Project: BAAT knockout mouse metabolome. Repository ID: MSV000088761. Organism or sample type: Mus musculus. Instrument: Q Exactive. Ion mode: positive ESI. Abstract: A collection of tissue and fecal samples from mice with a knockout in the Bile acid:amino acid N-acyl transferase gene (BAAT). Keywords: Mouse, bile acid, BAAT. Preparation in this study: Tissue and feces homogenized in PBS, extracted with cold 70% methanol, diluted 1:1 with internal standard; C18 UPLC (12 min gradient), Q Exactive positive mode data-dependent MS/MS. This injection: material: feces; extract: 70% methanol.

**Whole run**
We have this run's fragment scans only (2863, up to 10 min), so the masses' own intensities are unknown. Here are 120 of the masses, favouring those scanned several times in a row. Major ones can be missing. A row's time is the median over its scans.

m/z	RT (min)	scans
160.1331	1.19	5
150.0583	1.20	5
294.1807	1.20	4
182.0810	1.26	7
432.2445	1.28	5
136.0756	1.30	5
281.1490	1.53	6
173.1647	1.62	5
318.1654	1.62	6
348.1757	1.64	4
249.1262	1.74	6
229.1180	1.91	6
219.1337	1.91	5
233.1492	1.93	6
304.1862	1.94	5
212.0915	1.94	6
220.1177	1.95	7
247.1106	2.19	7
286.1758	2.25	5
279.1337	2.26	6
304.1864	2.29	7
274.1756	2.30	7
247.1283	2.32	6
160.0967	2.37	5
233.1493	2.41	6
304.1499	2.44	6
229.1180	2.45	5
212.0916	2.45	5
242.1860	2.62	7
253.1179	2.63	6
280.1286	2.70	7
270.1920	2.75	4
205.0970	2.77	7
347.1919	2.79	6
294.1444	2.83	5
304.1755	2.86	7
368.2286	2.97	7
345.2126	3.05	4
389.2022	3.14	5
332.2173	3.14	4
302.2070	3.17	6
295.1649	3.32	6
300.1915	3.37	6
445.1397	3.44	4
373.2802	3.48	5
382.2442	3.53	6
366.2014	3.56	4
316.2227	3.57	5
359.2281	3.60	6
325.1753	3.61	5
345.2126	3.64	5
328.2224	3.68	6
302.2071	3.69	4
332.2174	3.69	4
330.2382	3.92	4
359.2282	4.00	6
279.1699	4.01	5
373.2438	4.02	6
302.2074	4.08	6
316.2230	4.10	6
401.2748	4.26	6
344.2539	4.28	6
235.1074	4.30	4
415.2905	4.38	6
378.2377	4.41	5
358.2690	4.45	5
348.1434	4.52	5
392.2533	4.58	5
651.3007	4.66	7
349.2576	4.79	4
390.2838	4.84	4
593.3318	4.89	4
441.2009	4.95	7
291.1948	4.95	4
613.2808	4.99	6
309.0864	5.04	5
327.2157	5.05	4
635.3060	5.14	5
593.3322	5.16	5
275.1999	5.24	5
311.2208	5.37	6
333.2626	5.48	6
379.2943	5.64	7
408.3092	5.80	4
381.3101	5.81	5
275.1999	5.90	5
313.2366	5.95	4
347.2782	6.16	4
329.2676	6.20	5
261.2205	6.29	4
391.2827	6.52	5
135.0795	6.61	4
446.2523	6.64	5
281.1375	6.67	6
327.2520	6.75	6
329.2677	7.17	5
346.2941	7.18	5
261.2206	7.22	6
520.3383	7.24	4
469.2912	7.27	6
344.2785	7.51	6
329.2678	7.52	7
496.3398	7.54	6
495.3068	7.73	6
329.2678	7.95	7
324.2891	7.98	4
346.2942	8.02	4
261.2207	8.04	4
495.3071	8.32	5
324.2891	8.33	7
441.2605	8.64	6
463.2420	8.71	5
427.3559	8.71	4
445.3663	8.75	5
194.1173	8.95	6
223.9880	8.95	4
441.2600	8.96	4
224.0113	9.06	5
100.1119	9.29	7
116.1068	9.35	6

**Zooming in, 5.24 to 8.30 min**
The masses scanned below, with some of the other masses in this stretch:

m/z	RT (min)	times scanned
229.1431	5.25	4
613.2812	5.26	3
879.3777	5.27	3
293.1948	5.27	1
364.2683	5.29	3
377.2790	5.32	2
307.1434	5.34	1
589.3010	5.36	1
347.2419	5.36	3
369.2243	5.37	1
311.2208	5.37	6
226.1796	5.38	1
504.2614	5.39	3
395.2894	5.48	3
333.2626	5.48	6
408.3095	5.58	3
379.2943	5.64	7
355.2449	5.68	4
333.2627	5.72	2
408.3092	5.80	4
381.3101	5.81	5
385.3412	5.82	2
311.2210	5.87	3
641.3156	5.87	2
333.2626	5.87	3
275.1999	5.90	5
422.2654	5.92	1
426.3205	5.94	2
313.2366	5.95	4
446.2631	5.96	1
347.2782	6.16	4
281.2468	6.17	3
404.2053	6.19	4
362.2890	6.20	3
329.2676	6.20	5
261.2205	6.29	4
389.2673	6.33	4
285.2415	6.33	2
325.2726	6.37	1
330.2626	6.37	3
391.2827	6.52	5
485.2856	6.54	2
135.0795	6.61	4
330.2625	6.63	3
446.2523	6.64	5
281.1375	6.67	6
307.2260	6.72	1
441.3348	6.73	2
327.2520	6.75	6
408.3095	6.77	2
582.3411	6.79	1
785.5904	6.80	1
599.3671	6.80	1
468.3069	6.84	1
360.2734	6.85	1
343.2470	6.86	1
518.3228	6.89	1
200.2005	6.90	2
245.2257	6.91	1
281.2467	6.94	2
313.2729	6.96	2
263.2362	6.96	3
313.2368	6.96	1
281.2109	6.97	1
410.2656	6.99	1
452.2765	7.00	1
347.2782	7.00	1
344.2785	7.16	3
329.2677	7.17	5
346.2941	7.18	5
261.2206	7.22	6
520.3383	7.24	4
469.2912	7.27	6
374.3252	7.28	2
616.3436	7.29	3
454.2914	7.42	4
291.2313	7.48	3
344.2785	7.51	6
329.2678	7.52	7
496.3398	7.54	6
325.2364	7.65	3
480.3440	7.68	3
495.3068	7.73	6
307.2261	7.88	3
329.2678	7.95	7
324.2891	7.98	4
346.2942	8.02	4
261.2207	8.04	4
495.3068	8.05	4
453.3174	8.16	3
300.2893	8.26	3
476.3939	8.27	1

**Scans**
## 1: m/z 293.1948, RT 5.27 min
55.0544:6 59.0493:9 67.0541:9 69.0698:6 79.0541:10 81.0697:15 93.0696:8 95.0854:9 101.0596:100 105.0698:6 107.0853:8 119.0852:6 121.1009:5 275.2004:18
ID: Best ion formula, uncertain: C14H29O6+.
Fragment ions:
  121.1009 C9H13+
  119.0852 C9H11+
  107.0853 C8H11+
  105.0698 C8H9+
  101.0596 C5H9O2+
  95.0854 C7H11+
  93.0696 C7H9+
  81.0697 C6H9+
  79.0541 C6H7+
  69.0698 C5H9+
  67.0541 C5H7+
  59.0493 C3H7O+
  55.0544 C4H7+

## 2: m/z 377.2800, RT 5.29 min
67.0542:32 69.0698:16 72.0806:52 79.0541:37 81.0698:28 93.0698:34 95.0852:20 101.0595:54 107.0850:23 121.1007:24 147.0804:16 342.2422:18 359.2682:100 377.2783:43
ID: Best ion formula, uncertain: C22H37N2O3+. The call may need more than this one scan.
Fragment ions:
  377.2783 C22H37N2O3+ precursor
  359.2682 C22H35N2O2+ loss of H2O
  342.2422 C22H32NO2+ loss of H2O + NH3
  147.0804 C10H11O+
  121.1007 C9H13+
  107.0850 C8H11+
  101.0595 C5H9O2+
  95.0852 C7H11+
  93.0698 C7H9+
  81.0698 C6H9+
  79.0541 C6H7+
  72.0806 C4H10N+
  69.0698 C5H9+
  67.0542 C5H7+

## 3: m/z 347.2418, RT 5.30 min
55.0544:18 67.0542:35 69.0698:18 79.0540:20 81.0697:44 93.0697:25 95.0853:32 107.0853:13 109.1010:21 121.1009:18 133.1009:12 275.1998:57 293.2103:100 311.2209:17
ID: Ion C18H35O6+, likely [M+H]+ of C18H34O6; structure open.
Fragment ions:
  311.2209 C18H31O4+ loss of 2 H2O
  293.2103 C18H29O3+ loss of 3 H2O
  275.1998 C18H27O2+
  133.1009 C10H13+
  121.1009 C9H13+
  109.1010 C8H13+
  107.0853 C8H11+
  95.0853 C7H11+
  93.0697 C7H9+
  81.0697 C6H9+
  79.0540 C6H7+
  69.0698 C5H9+
  67.0542 C5H7+
  55.0544 C4H7+

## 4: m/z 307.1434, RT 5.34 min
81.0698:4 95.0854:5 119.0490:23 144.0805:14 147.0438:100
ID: [M+H]+ of C19H18N2O2; best candidate, uncertain: O=C(C=Cc1ccc(O)cc1)NCCc1c[nH]c2ccccc12. Likely class: Indoles and derivatives.
Fragment ions:
  147.0438 C9H7O2+
  144.0805 C10H10N+
  119.0490 C8H7O+
  95.0854 C7H11+
Candidates for C19H18N2O2 [M+H]+, with the chance of each:
  O=C(C=Cc1ccc(O)cc1)NCCc1c[nH]c2ccccc12, p=55%
  O=C(C=Cc1ccc(O)cc1)NCCc1cc2ccccc2[nH]1, p=3%
  something else, p=42%

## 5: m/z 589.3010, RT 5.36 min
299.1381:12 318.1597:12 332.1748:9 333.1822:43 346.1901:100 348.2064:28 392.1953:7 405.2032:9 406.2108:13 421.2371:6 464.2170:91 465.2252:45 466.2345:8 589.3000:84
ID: Ion C33H41N4O6+, likely [M+H]+ of C33H40N4O6; structure open. Likely class: Tetrapyrroles and derivatives.
Fragment ions:
  589.3000 C33H41N4O6+ precursor
  464.2170 C26H30N3O5+
  406.2108 C24H28N3O3+
  392.1953 C23H26N3O3+
  348.2064 C22H26N3O+
  346.1901 C22H24N3O+
  333.1822 C21H23N3O+•
  332.1748 C21H22N3O+
  318.1597 C20H20N3O+
  299.1381 C17H19N2O3+
Candidates for C33H40N4O6 [M+H]+, with the chance of each:
  CC=C1C(=CC2=NC(=Cc3[nH]c(CC4NC(=O)C(CC)=C4C)c(C)c3CCC(=O)O)C(CCC(=O)O)=C2C)NC(=O)C1C (in silico), p=10%
  something else, p=90%

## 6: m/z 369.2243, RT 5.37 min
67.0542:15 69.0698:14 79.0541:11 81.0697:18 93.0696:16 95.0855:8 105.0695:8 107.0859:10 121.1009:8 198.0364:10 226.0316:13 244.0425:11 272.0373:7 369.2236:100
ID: Appears at about the same time as scan 3, and together they fit one molecule, C18H34O6, as [M+H]+ there and [M+Na]+ here. So this ion is probably C18H34NaO6+.
Fragment ions:
  369.2236 C18H34NaO6+ precursor
  121.1009 C9H13+
  107.0859 C8H11+
  105.0695 C8H9+
  95.0855 C7H11+
  93.0696 C7H9+
  81.0697 C6H9+
  79.0541 C6H7+
  69.0698 C5H9+
  67.0542 C5H7+

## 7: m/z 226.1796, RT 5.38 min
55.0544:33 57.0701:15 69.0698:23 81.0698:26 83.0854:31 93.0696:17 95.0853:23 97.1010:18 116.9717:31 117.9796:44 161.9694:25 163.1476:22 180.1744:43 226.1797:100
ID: Best ion formula, uncertain: C13H24NO2+.
Fragment ions:
  226.1797 C13H24NO2+ precursor
  180.1744 C12H22N+ loss of CH2O2
  163.1476 C12H19+ loss of CH5NO2
  97.1010 C7H13+
  95.0853 C7H11+
  93.0696 C7H9+
  83.0854 C6H11+
  81.0698 C6H9+
  69.0698 C5H9+
  57.0701 C4H9+
  55.0544 C4H7+
Candidates for C13H25NO3 [M+H-H2O]+, with the chance of each:
  13-amino-13-oxotridecanoic acid, NC(=O)CCCCCCCCCCCC(=O)O (in silico), p=11%
  something else, p=89%

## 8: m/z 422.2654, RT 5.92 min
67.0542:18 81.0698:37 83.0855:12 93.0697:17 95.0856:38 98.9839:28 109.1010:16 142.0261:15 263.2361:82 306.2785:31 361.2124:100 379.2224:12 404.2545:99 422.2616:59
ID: Precursor loses H2O to 404.2545. Formula candidates: C20H41NO6P+, score 0.78; C22H36N3O5+, score 0.11; C25H37NNaO3+, score 0.08. Top candidate: [M+H]+ of C20H40NO6P. Assuming C20H41NO6P+: assigned ions: 404.2545 C20H39NO5P+, 379.2224 C18H36O6P+, 361.2124 C18H34O5P+, 263.2361 C18H31O+, 142.0261 C2H9NO4P+, 109.1010 C8H13+, 98.9839 H4O4P+, 95.0856 C7H11+, 93.0697 C7H9+, 83.0855 C6H11+, 81.0698 C6H9+, 67.0542 C5H7+. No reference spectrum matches.

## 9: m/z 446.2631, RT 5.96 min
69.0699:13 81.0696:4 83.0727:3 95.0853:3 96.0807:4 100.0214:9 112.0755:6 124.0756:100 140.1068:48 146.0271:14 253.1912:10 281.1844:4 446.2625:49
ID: Fragments with one fitting formula: 140.1068 C8H14NO+, 124.0756 C7H10NO+, 112.0755 C6H10NO+, 69.0699 C5H9+. No formula scored well. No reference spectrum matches.

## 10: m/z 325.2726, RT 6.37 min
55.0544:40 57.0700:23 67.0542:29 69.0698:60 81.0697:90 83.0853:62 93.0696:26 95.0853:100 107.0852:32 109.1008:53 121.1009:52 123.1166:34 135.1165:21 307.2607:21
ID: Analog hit: MG 18:1 | [M+H-H2O]+ | delta -14.0157 | -CH2. 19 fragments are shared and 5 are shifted. That gives C20H37O3+. The formula is firmer than the structure.
Fragment ions:
  135.1165 C10H15+
  123.1166 C9H15+
  121.1009 C9H13+
  109.1008 C8H13+
  107.0852 C8H11+
  95.0853 C7H11+
  93.0696 C7H9+
  83.0853 C6H11+
  81.0697 C6H9+
  69.0698 C5H9+
  67.0542 C5H7+
  57.0700 C4H9+
  55.0544 C4H7+

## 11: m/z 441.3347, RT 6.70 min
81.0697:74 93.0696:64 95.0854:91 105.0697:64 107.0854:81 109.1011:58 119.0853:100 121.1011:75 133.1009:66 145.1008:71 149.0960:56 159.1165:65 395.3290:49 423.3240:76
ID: Ion C29H45O3+, likely [M+H]+ of C29H44O3; structure open.
Fragment ions:
  423.3240 C29H43O2+ loss of H2O
  395.3290 C28H43O+ loss of CH2O2
  159.1165 C12H15+
  149.0960 C10H13O+
  145.1008 C11H13+
  133.1009 C10H13+
  121.1011 C9H13+
  119.0853 C9H11+
  109.1011 C8H13+
  107.0854 C8H11+
  105.0697 C8H9+
  95.0854 C7H11+
  93.0696 C7H9+
  81.0697 C6H9+

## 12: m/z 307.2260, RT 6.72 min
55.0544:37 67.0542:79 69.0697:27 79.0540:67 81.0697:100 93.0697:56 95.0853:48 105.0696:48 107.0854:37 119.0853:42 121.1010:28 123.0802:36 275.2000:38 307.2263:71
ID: Ion C19H31O3+, likely [M+H]+ of C19H30O3; structure open.
Fragment ions:
  307.2263 C19H31O3+ precursor
  275.2000 C18H27O2+ loss of CH4O
  123.0802 C8H11O+
  121.1010 C9H13+
  119.0853 C9H11+
  107.0854 C8H11+
  105.0696 C8H9+
  95.0853 C7H11+
  93.0697 C7H9+
  81.0697 C6H9+
  79.0540 C6H7+
  69.0697 C5H9+
  67.0542 C5H7+
  55.0544 C4H7+

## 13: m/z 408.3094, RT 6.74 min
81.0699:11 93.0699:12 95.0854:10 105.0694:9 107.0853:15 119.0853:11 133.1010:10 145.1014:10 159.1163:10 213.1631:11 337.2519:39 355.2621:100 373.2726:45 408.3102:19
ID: The ion is C24H42NO4+. Likely class: Steroids and steroid derivatives.
Fragment ions:
  408.3102 C24H42NO4+ precursor
  373.2726 C24H37O3+ loss of H2O + NH3
  355.2621 C24H35O2+ loss of 2 H2O + NH3
  337.2519 C24H33O+
  213.1631 C16H21+
  159.1163 C12H15+
  145.1014 C11H13+
  133.1010 C10H13+
  119.0853 C9H11+
  107.0853 C8H11+
  105.0694 C8H9+
  95.0854 C7H11+
  93.0699 C7H9+
  81.0699 C6H9+
Candidates for C24H38O4 [M+NH4]+, with the chance of each:
  Apocholic acid, CC(CCC(=O)O)C1CCC2=C3CCC4CC(O)CCC4(C)C3CC(O)C21C, p=37%
  7alpha-hydroxy-3-oxo-5beta-cholan-24-oate, CC(CCC(=O)O)C1CCC2C3C(O)CC4CC(=O)CCC4(C)C3CCC12C, p=7%
  something else, p=56%

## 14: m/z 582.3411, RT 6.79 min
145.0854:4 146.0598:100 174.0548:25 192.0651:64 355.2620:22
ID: Ion C34H48NO7+, likely [M+H]+ of C34H47NO7; structure open. Likely class: Steroids and steroid derivatives.
Fragment ions:
  355.2620 C24H35O2+
  192.0651 C10H10NO3+
  174.0548 C10H8NO2+
  146.0598 C9H8NO+
Candidates for C34H47NO7 [M+H]+, with the chance of each:
  CC(CCC(=O)O)C1CCC2C3C(O)CC4CC(OC(=O)CC5C(=O)Nc6ccccc65)CCC4(C)C3CC(O)C12C (in silico), p=17%
  something else, p=83%

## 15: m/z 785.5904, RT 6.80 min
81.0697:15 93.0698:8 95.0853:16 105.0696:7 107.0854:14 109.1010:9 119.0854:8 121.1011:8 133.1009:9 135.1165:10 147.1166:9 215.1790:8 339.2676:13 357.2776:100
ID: The ion is C48H81O8+. Likely class: Steroids and steroid derivatives.
Fragment ions:
  357.2776 C24H37O2+
  339.2676 C24H35O+
  215.1790 C16H23+
  147.1166 C11H15+
  135.1165 C10H15+
  133.1009 C10H13+
  121.1011 C9H13+
  119.0854 C9H11+
  109.1010 C8H13+
  107.0854 C8H11+
  105.0696 C8H9+
  95.0853 C7H11+
  93.0698 C7H9+
  81.0697 C6H9+

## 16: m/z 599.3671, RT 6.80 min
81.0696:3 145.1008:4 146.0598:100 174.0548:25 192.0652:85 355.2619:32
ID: Appears at about the same time as scan 14, and the two masses fit one molecule, C34H47NO7, as [M+H]+ there and [M+NH4]+ here. So this ion is probably C34H51N2O7+.
Fragment ions:
  355.2619 C24H35O2+
  192.0652 C10H10NO3+
  174.0548 C10H8NO2+
  146.0598 C9H8NO+
Candidates for C34H47NO7 [M+NH4]+, with the chance of each:
  CC(CCC(=O)O)C1CCC2C3C(O)CC4CC(OC(=O)CC5C(=O)Nc6ccccc65)CCC4(C)C3CC(O)C12C (in silico), p=15%
  something else, p=85%

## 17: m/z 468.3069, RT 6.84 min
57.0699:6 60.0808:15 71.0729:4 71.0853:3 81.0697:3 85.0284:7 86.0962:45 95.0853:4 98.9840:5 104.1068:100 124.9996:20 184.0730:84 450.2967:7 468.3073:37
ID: lysophosphatidylcholine; LPC 14:0; C22H46NO7P; [M+H]+.
Fragment ions:
  468.3073 C22H47NO7P+ precursor
  450.2967 C22H45NO6P+ loss of H2O
  184.0730 C5H15NO4P+
  124.9996 C2H6O4P+
  104.1068 C5H14NO+
  98.9840 H4O4P+
  95.0853 C7H11+
  86.0962 C5H12N+
  85.0284 C4H5O2+
  60.0808 C3H10N+
  57.0699 C4H9+

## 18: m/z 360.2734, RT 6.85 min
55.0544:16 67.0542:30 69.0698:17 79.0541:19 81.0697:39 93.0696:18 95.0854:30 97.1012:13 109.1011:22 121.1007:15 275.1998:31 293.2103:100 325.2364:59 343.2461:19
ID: Ion C19H38NO5+, likely [M+NH4]+ of C19H34O5; structure open.
Fragment ions:
  343.2461 C19H35O5+ loss of NH3
  325.2364 C19H33O4+ loss of H2O + NH3
  293.2103 C18H29O3+
  275.1998 C18H27O2+
  121.1007 C9H13+
  109.1011 C8H13+
  97.1012 C7H13+
  95.0854 C7H11+
  93.0696 C7H9+
  81.0697 C6H9+
  79.0541 C6H7+
  69.0698 C5H9+
  67.0542 C5H7+
  55.0544 C4H7+

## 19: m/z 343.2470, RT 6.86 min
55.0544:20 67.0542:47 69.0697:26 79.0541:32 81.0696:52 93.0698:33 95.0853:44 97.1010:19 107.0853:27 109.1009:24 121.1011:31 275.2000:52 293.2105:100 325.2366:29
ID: Elutes with scan 18, and the two masses fit one molecule, C19H34O5, as [M+NH4]+ there and [M+H]+ here. So this ion is probably C19H35O5+.
Fragment ions:
  325.2366 C19H33O4+ loss of H2O
  293.2105 C18H29O3+
  275.2000 C18H27O2+
  121.1011 C9H13+
  109.1009 C8H13+
  107.0853 C8H11+
  97.1010 C7H13+
  95.0853 C7H11+
  93.0698 C7H9+
  81.0696 C6H9+
  79.0541 C6H7+
  69.0697 C5H9+
  67.0542 C5H7+
  55.0544 C4H7+

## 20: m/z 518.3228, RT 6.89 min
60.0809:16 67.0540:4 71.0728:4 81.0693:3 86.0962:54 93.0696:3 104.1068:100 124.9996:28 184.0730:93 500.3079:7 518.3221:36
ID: Fragments are those of a lysophosphatidylcholine. Mass fits LPC 18:3, C26H48NO7P, as [M+H]+.
Fragment ions:
  518.3221 C26H49NO7P+ precursor
  184.0730 C5H15NO4P+
  124.9996 C2H6O4P+
  104.1068 C5H14NO+
  86.0962 C5H12N+
  67.0540 C5H7+
  60.0809 C3H10N+

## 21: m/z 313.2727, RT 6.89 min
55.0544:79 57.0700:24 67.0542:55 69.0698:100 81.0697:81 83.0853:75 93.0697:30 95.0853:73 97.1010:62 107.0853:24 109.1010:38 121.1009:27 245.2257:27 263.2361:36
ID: The ion is C19H37O3+. Likely class: Fatty Acyls.
Fragment ions:
  263.2361 C18H31O+
  245.2257 C18H29+
  121.1009 C9H13+
  109.1010 C8H13+
  107.0853 C8H11+
  97.1010 C7H13+
  95.0853 C7H11+
  93.0697 C7H9+
  83.0853 C6H11+
  81.0697 C6H9+
  69.0698 C5H9+
  67.0542 C5H7+
  57.0700 C4H9+
  55.0544 C4H7+

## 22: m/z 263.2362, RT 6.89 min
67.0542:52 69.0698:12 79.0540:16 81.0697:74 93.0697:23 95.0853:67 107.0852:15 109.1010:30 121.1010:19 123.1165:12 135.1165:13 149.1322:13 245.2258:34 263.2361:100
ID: The ion is C18H31O+.
Fragment ions:
  263.2361 C18H31O+ precursor
  245.2258 C18H29+ loss of H2O
  149.1322 C11H17+
  135.1165 C10H15+
  123.1165 C9H15+
  121.1010 C9H13+
  109.1010 C8H13+
  107.0852 C8H11+
  95.0853 C7H11+
  93.0697 C7H9+
  81.0697 C6H9+
  79.0540 C6H7+
  69.0698 C5H9+
  67.0542 C5H7+

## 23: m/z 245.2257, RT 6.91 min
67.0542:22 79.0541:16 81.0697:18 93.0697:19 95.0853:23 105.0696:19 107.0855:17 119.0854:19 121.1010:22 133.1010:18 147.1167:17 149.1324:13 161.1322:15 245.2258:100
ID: Level 4: C18H29+.
Fragment ions:
  245.2258 C18H29+ precursor
  161.1322 C12H17+ loss of C6H12
  149.1324 C11H17+ loss of C7H12
  147.1167 C11H15+ loss of C7H14
  133.1010 C10H13+
  121.1010 C9H13+
  119.0854 C9H11+
  107.0855 C8H11+
  105.0696 C8H9+
  95.0853 C7H11+
  93.0697 C7H9+
  81.0697 C6H9+
  79.0541 C6H7+
  67.0542 C5H7+

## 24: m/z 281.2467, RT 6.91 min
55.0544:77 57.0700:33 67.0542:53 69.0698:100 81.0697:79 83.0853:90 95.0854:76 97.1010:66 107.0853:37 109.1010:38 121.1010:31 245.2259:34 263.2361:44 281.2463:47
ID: The ion is C18H33O2+. Likely class: Fatty Acyls.
Fragment ions:
  281.2463 C18H33O2+ precursor
  263.2361 C18H31O+ loss of H2O
  245.2259 C18H29+ loss of 2 H2O
  121.1010 C9H13+
  109.1010 C8H13+
  107.0853 C8H11+
  97.1010 C7H13+
  95.0854 C7H11+
  83.0853 C6H11+
  81.0697 C6H9+
  69.0698 C5H9+
  67.0542 C5H7+
  57.0700 C4H9+
  55.0544 C4H7+

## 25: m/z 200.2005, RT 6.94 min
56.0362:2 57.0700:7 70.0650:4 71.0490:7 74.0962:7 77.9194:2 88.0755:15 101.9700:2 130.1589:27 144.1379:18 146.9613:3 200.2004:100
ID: Ion C12H26NO+, likely [M+H]+ of C12H25NO; structure open.
Fragment ions:
  200.2004 C12H26NO+ precursor
  144.1379 C8H18NO+ loss of C4H8
  130.1589 C8H20N+ loss of C4H6O
  88.0755 C4H10NO+
  74.0962 C4H12N+
  71.0490 C4H7O+
  70.0650 C4H8N+
  57.0700 C4H9+
Candidates for C12H25NO [M+H]+, with the chance of each:
  N,N-dibutylbutanamide, CCCCN(CCCC)C(=O)CCC, p=47%
  something else, p=53%

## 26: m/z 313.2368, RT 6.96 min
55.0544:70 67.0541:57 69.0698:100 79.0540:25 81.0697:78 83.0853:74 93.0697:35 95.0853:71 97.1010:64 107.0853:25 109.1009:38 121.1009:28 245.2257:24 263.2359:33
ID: The ion is C18H33O4+.
Fragment ions:
  121.1009 C9H13+
  109.1009 C8H13+
  107.0853 C8H11+
  97.1010 C7H13+
  95.0853 C7H11+
  93.0697 C7H9+
  83.0853 C6H11+
  81.0697 C6H9+
  79.0540 C6H7+
  69.0698 C5H9+
  67.0541 C5H7+
  55.0544 C4H7+
Candidates for C18H32O4 [M+H]+, with the chance of each:
  dimethyl hexadec-2-enedioate, COC(=O)C=CCCCCCCCCCCCCC(=O)OC, p=26%
  something else, p=74%

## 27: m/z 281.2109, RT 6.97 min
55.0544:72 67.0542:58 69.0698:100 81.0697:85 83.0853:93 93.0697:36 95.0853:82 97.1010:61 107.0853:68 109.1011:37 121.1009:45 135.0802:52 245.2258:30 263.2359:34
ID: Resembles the [M+H-H2O]+ spectrum of MG 16:1 (m/z 311.2581); the precursor differs by -C2H6. 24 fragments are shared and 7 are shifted. Ion formula C17H29O3+. The scaffold is a hypothesis.
Fragment ions:
  121.1009 C9H13+
  109.1011 C8H13+
  107.0853 C8H11+
  97.1010 C7H13+
  95.0853 C7H11+
  93.0697 C7H9+
  83.0853 C6H11+
  81.0697 C6H9+
  69.0698 C5H9+
  67.0542 C5H7+
  55.0544 C4H7+

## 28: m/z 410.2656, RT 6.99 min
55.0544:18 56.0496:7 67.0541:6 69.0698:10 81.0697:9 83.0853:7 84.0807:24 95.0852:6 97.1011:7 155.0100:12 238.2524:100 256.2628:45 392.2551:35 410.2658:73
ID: [M+H]+ of LPE O-14:1, C19H40NO6P.
Fragment ions:
  410.2658 C19H41NO6P+ precursor
  392.2551 C19H39NO5P+ loss of H2O
  256.2628 C16H34NO+
  238.2524 C16H32N+
  155.0100 C3H8O5P+
  97.1011 C7H13+
  95.0852 C7H11+
  84.0807 C5H10N+
  83.0853 C6H11+
  81.0697 C6H9+
  69.0698 C5H9+
  67.0541 C5H7+
  56.0496 C3H6N+
  55.0544 C4H7+

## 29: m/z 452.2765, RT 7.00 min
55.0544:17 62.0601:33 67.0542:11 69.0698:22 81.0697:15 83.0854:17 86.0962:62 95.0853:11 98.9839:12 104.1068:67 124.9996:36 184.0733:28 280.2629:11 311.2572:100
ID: The ion is C21H43NO7P+. Likely class: Glycerophospholipids.
Fragment ions:
  311.2572 C19H35O3+
  280.2629 C18H34NO+
  184.0733 C5H15NO4P+
  124.9996 C2H6O4P+
  104.1068 C5H14NO+
  98.9839 H4O4P+
  95.0853 C7H11+
  86.0962 C5H12N+
  83.0854 C6H11+
  81.0697 C6H9+
  69.0698 C5H9+
  67.0542 C5H7+
  62.0601 C2H8NO+
  55.0544 C4H7+

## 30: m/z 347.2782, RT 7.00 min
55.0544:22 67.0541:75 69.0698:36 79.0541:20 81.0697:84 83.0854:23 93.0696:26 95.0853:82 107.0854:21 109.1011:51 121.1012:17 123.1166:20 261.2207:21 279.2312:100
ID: Ion C19H39O5+, likely [M+H]+ of C19H38O5; structure open. Likely class: Fatty Acyls.
Fragment ions:
  279.2312 C18H31O2+
  261.2207 C18H29O+
  123.1166 C9H15+
  121.1012 C9H13+
  109.1011 C8H13+
  107.0854 C8H11+
  95.0853 C7H11+
  93.0696 C7H9+
  83.0854 C6H11+
  81.0697 C6H9+
  79.0541 C6H7+
  69.0698 C5H9+
  67.0541 C5H7+
  55.0544 C4H7+

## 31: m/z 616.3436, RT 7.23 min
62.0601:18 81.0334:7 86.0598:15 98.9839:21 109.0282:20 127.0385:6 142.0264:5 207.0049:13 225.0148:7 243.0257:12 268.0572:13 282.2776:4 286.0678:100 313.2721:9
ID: Best ion formula, uncertain: C27H55NO12P+.
Fragment ions:
  313.2721 C19H37O3+
  286.0678 C8H17NO8P+
  282.2776 C18H36NO+
  268.0572 C8H15NO7P+
  243.0257 C6H12O8P+
  225.0148 C6H10O7P+
  207.0049 C6H8O6P+
  142.0264 C2H9NO4P+
  127.0385 C6H7O3+
  109.0282 C6H5O2+
  98.9839 H4O4P+
  86.0598 C4H8NO+
  81.0334 C5H5O+
  62.0601 C2H8NO+

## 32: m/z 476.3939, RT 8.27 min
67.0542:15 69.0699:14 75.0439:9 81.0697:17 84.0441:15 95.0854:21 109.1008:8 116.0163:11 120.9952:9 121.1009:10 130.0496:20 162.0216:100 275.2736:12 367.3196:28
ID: Fragments with one fitting formula: 130.0496 C5H8NO3+, 121.1009 C9H13+, 109.1008 C8H13+, 95.0854 C7H11+, 84.0441 C4H6NO+, 81.0697 C6H9+, 75.0439 C3H7O2+, 69.0699 C5H9+, 67.0542 C5H7+. No formula scored well. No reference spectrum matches.

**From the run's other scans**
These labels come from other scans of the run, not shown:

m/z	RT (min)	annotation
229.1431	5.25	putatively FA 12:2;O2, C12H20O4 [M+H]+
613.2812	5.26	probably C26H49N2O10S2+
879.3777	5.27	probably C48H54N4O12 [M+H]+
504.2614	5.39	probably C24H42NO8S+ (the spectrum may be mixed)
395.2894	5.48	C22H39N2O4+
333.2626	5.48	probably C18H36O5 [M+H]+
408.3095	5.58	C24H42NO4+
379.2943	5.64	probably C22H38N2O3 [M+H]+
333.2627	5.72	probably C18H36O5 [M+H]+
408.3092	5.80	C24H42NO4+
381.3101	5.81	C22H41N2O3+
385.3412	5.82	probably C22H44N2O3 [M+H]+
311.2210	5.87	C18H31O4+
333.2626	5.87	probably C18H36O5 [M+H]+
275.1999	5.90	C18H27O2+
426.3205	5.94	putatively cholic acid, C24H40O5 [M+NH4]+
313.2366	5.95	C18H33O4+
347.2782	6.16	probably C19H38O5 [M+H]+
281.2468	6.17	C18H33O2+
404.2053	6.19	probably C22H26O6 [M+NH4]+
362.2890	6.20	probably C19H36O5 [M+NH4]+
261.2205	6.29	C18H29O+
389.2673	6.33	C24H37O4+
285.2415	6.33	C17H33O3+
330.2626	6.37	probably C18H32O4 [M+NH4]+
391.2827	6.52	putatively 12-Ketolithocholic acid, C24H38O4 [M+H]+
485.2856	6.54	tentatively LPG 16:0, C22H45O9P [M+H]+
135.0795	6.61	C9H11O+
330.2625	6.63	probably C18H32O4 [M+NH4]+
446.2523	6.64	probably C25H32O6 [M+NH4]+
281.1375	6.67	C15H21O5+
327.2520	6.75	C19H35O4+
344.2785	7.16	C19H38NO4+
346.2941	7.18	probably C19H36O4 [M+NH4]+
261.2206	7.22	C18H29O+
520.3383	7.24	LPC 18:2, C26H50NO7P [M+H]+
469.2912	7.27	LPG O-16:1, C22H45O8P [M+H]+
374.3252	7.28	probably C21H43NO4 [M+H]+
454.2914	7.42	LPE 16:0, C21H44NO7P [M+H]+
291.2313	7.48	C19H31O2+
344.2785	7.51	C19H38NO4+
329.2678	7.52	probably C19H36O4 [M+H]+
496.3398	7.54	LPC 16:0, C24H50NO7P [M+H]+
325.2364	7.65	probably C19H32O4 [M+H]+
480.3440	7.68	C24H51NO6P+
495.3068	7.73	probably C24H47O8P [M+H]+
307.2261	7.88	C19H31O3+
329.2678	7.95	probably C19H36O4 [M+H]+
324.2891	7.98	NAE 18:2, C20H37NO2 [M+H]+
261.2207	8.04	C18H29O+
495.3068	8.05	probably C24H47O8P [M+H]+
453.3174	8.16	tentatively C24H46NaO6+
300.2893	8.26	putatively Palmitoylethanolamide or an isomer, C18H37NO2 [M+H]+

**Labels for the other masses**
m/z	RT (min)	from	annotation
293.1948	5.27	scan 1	tentatively C14H29O6+
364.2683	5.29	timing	probably [M+NH4]+ of the molecule that gives 347.2419 (C18H34O6)
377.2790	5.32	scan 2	tentatively C22H37N2O3+
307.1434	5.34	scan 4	tentatively O=C(C=Cc1ccc(O)cc1)NCCc1c[nH]c2ccccc12, C19H18N2O2 [M+H]+
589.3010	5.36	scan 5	probably C33H40N4O6 [M+H]+
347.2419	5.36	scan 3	probably C18H34O6 [M+H]+
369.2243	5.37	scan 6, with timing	probably [M+Na]+ of the molecule that gives 347.2419 (C18H34O6)
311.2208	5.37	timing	probably [M+H-2H2O]+ of the molecule that gives 347.2419 (C18H34O6)
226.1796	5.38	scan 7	tentatively C13H24NO2+
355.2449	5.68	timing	probably [M+Na]+ of the molecule that gives 333.2627 (C18H36O5)
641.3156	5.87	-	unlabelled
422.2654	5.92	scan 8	unlabelled
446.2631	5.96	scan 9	unlabelled
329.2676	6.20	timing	probably [M+H-H2O]+ of the molecule that gives 347.2782 (C19H38O5)
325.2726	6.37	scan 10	C20H37O3+
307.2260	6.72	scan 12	probably C19H30O3 [M+H]+
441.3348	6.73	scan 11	probably C29H44O3 [M+H]+
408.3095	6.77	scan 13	C24H42NO4+
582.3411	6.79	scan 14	probably C34H47NO7 [M+H]+
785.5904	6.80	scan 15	C48H81O8+
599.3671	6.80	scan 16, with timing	probably [M+NH4]+ of the molecule that gives 582.3411 (C34H47NO7)
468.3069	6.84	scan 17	LPC 14:0, C22H46NO7P [M+H]+
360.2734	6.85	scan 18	probably C19H34O5 [M+NH4]+
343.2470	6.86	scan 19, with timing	probably [M+H]+ of the molecule that gives 360.2734 (C19H34O5)
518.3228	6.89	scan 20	LPC 18:3, C26H48NO7P [M+H]+
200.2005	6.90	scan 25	probably C12H25NO [M+H]+
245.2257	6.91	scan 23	C18H29+
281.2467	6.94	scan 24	C18H33O2+
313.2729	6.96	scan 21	C19H37O3+
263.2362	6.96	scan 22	C18H31O+
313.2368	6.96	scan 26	C18H33O4+
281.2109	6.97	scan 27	C17H29O3+
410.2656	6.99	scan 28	LPE O-14:1, C19H40NO6P [M+H]+
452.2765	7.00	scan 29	C21H43NO7P+
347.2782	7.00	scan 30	probably C19H38O5 [M+H]+
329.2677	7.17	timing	probably [M+H]+ of the molecule that gives 346.2941 (C19H36O4)
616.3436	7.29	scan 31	tentatively C27H55NO12P+
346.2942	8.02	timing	probably [M+NH4]+ of the molecule that gives 329.2678 (C19H36O4)
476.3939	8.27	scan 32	unlabelled

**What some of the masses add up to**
- At 5.36 min, 4 masses probably come from one molecule, C18H34O6: 347.2419 [M+H]+, 369.2243 [M+Na]+, 364.2683 [M+NH4]+ and 311.2208 [M+H-2H2O]+.
- At 5.72 min, 2 masses probably come from one molecule, C18H36O5: 333.2627 [M+H]+ and 355.2449 [M+Na]+.
- At 6.16 min, 2 masses probably come from one molecule, C19H38O5: 347.2782 [M+H]+ and 329.2676 [M+H-H2O]+.
- At 6.79 min, 2 masses probably come from one molecule, C34H47NO7: 582.3411 [M+H]+ and 599.3671 [M+NH4]+.
- At 6.85 min, 2 masses probably come from one molecule, C19H34O5: 360.2734 [M+NH4]+ and 343.2470 [M+H]+.
- At 7.18 min, 2 masses probably come from one molecule, C19H36O4: 346.2941 [M+NH4]+ and 329.2677 [M+H]+.
- At 7.95 min, 2 masses probably come from one molecule, C19H36O4: 329.2678 [M+H]+ and 346.2942 [M+NH4]+.